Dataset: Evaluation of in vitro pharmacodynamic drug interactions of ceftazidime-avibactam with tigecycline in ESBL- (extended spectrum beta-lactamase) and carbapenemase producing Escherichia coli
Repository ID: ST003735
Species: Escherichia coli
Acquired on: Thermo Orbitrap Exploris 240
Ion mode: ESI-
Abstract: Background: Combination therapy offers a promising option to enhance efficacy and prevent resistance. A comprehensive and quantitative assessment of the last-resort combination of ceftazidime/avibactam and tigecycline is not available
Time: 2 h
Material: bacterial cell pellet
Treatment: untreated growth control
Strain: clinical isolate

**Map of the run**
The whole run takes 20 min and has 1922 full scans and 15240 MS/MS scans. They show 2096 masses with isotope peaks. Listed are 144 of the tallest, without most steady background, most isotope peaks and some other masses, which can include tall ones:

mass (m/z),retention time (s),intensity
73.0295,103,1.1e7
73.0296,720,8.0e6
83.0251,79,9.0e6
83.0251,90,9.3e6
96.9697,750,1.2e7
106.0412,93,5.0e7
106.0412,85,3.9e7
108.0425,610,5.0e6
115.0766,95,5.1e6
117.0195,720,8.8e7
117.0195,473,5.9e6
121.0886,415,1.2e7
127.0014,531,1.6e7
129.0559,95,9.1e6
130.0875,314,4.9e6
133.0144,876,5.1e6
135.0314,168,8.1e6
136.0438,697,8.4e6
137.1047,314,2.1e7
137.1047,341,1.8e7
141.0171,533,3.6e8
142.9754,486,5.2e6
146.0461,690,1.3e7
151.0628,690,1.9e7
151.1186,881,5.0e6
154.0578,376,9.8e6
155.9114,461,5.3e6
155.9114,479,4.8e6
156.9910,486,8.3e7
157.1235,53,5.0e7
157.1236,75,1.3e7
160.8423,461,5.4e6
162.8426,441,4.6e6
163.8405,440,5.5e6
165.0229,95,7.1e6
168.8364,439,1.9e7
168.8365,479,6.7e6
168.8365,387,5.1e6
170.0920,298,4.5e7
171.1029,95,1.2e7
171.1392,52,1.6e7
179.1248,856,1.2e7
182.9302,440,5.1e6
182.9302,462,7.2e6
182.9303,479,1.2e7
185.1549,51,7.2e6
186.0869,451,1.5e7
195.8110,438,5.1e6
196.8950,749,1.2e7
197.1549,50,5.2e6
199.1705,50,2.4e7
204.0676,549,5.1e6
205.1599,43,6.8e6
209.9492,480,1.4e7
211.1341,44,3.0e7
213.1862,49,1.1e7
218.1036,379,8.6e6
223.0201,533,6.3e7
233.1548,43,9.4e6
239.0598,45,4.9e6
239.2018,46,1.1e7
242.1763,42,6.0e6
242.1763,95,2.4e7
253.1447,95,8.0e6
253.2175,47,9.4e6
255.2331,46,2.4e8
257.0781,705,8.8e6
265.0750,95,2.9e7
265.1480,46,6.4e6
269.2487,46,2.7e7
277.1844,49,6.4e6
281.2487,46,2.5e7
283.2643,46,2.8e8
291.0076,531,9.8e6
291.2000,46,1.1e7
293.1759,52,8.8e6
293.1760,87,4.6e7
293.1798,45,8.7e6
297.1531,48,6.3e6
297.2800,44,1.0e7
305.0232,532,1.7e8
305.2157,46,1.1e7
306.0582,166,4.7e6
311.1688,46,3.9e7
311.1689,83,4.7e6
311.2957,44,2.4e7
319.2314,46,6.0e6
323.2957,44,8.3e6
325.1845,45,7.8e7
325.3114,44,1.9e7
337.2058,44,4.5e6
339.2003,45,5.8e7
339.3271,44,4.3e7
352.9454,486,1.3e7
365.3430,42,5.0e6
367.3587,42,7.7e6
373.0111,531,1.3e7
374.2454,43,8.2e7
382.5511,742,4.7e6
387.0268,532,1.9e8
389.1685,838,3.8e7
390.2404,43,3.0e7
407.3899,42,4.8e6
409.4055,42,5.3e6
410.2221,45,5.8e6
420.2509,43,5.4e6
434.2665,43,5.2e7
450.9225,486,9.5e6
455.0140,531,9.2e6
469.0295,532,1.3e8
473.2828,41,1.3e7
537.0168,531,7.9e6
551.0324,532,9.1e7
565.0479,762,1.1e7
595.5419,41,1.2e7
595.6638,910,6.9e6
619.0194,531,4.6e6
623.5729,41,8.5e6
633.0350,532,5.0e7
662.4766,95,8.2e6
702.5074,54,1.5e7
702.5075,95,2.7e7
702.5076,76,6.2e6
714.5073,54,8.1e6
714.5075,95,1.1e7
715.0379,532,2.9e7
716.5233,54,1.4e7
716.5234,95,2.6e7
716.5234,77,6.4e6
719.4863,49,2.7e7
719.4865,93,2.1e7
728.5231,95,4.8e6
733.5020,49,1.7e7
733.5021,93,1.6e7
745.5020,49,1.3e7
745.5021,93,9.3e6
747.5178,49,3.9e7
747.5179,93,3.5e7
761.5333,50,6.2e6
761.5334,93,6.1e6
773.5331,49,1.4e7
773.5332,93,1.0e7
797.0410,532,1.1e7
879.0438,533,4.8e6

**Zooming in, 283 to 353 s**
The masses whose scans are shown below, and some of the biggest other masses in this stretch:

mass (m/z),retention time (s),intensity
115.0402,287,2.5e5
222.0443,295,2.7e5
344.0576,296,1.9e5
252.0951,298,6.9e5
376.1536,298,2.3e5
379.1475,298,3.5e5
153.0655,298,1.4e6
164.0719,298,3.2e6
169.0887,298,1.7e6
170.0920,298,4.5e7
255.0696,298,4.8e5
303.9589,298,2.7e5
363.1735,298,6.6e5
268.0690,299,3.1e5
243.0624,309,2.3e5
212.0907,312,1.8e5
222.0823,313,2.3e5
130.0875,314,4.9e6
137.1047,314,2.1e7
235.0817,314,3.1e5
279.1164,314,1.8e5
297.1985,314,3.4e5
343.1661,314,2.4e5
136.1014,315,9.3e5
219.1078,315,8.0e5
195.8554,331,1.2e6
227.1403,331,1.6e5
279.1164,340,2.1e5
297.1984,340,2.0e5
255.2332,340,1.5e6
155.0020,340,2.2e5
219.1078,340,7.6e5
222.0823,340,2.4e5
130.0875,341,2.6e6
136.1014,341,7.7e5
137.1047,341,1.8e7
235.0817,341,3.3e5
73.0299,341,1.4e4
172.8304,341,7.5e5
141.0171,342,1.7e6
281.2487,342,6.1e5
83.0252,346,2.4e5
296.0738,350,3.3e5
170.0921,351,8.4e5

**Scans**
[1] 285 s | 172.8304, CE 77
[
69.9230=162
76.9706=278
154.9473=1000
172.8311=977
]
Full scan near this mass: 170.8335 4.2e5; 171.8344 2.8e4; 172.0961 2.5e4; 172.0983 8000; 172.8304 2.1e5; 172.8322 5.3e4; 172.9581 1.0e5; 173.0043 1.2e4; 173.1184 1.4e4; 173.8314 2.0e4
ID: Reads as inorganic or metal-containing ion.

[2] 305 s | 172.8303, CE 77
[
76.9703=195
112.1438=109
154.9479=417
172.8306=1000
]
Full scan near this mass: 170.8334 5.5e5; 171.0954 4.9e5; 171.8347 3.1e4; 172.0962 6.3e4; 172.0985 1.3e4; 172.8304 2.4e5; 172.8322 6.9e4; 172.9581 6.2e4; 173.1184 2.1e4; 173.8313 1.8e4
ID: Reads as inorganic or metal-containing ion.

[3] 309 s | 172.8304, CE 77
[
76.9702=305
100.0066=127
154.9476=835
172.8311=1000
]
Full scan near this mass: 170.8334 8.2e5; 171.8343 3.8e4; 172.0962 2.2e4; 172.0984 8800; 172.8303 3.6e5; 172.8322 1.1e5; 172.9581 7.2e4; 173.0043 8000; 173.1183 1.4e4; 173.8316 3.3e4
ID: Reads as inorganic or metal-containing ion. This scan alone may not settle the call.

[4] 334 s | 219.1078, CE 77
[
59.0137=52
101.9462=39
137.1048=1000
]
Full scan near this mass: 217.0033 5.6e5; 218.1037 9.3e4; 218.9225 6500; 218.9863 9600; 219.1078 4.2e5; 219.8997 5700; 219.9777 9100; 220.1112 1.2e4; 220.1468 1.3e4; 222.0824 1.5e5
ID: Tentative composition C9H16NO5-. The selected precursor is its M+1 isotope peak.

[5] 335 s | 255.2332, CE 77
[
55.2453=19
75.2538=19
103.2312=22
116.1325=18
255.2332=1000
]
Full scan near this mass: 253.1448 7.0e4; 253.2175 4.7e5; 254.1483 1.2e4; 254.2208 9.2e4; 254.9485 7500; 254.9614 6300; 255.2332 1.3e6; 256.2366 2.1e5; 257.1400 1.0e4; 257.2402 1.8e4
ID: Tentative composition C16H31O2-. This scan alone may not settle the call.

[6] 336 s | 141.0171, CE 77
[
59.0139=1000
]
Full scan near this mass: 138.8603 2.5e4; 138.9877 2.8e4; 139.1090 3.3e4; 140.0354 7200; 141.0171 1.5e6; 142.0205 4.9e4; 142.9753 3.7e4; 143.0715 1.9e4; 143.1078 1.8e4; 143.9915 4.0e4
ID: Tentative composition C4H6NaO4-. Another ion of the same compound would help confirm this.
Peaks: m/z 59.0139 C2H3O2- (loss of C2H3NaO2)

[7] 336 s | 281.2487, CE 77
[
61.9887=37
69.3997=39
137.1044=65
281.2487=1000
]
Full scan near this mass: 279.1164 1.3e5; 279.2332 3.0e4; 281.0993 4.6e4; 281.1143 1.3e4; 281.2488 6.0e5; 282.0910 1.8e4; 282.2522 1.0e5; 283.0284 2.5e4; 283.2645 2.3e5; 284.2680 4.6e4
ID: Ion formula C18H33O2-; adduct and structure open. This scan alone may not settle the call.

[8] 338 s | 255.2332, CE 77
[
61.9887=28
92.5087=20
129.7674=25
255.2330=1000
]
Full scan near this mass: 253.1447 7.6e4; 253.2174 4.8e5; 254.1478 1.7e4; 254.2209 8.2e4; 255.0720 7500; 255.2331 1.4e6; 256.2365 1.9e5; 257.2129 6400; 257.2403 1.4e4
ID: Ion formula C16H31O2-; adduct and structure open. This scan alone may not settle the call.

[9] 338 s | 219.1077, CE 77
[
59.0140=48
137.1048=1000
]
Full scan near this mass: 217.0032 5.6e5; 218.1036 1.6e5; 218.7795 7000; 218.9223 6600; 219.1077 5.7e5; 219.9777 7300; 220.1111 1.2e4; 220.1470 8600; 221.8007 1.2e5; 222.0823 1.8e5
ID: Tentative composition C9H16NO5-. The selected precursor is its M+1 isotope peak.

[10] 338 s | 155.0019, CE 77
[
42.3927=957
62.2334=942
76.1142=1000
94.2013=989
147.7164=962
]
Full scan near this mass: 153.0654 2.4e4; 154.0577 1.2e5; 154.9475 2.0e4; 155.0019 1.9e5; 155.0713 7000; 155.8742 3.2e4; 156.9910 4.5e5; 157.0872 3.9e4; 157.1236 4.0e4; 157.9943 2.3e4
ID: Tentative composition C3H7O5S-. Another ion of the same compound would help confirm this. Much of the strong signal is not assigned to this ion.

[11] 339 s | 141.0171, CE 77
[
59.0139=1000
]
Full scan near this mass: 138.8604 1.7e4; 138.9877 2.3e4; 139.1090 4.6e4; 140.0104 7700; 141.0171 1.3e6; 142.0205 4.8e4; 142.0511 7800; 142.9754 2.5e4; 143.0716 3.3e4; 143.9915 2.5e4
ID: Tentative composition C4H6NaO4-. Another ion of the same compound would help confirm this.
Peaks: m/z 59.0139 C2H3O2- (loss of C2H3NaO2)

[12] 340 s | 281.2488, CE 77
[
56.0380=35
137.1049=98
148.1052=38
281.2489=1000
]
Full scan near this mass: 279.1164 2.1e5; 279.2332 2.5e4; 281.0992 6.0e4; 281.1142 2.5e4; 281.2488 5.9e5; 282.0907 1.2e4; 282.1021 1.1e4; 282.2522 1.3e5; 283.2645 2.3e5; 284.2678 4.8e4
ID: Ion formula C18H33O2-; adduct and structure open.

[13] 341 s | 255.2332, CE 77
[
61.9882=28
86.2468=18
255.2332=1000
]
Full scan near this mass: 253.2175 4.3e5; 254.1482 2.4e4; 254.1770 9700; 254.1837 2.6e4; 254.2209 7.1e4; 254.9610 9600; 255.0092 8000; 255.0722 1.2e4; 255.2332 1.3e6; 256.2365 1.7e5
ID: Ion formula C16H31O2-; adduct and structure open. This scan alone may not settle the call.

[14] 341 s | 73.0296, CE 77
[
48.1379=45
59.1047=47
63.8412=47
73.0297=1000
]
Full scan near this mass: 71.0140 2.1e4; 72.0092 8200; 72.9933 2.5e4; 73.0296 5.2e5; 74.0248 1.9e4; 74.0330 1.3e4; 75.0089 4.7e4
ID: Tentative composition C3H5O2-. This scan alone may not settle the call.

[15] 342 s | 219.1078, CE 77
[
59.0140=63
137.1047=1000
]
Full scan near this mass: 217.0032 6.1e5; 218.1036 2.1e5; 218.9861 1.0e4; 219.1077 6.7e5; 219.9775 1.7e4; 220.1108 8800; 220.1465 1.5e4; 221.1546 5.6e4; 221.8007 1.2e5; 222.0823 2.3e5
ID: Tentative composition C9H16NO5-. The selected precursor is its M+1 isotope peak.

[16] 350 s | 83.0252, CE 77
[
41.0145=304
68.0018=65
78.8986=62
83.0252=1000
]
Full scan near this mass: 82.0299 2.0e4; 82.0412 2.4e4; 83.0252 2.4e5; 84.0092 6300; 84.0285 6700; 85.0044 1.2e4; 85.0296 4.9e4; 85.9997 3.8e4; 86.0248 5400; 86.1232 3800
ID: Likely formula C3H4N2O ([M-H]-, ion C3H3N2O-).
Possible structures for C3H4N2O [M-H]- (probability): 1,3-Dihydroimidazol-2-one, O=c1[nH]cc[nH]1 (28%) | Cyanoacetamide, N#CCC(N)=O (5%) | other (67%)
Peaks: m/z 68.0018 C2N2O-• | m/z 83.0252 C3H3N2O- precursor

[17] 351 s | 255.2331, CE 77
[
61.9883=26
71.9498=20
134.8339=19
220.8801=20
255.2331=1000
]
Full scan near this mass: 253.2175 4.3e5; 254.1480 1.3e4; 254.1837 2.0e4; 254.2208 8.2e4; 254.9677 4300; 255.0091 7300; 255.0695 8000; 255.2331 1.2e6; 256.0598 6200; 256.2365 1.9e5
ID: Ion formula C16H31O2-; adduct and structure open.

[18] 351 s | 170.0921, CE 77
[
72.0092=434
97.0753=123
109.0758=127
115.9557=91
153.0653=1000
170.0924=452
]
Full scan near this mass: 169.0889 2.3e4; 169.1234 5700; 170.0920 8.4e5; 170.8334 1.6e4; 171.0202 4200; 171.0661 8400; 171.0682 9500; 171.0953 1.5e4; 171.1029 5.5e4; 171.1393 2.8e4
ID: Neutral losses: NH3 to 153.0653.

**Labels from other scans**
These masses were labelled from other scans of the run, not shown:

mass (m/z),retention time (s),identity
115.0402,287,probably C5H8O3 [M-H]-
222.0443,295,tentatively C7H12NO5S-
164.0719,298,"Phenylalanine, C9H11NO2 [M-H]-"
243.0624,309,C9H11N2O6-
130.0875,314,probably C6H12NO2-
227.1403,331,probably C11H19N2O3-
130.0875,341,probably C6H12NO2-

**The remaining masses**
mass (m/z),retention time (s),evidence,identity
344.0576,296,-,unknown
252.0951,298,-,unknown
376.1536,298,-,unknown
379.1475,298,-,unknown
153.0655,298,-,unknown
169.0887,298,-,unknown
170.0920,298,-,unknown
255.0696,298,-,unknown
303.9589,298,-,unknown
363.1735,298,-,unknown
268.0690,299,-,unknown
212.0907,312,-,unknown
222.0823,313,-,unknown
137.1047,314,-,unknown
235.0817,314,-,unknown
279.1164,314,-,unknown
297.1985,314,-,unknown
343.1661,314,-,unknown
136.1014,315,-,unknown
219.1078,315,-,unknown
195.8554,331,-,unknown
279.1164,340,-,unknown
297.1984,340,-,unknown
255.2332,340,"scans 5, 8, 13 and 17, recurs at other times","tentatively C16H31O2- (perhaps background, or a peak's tail)"
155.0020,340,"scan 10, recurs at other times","tentatively C3H7O5S- (the spectrum may be mixed) (perhaps background, or a peak's tail)"
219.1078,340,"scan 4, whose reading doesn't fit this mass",unknown
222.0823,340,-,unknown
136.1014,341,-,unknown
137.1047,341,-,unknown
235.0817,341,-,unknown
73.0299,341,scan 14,tentatively C3H5O2-
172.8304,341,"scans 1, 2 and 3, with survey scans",probably an isotope peak of 170.8335
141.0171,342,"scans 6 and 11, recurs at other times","tentatively C4H6NaO4- (perhaps background, or a peak's tail)"
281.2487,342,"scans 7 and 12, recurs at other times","probably C18H33O2- (perhaps background, or a peak's tail)"
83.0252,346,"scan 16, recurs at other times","probably C3H4N2O [M-H]- (perhaps background, or a peak's tail)"
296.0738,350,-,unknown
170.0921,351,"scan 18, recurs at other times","unknown (perhaps background, or a peak's tail)"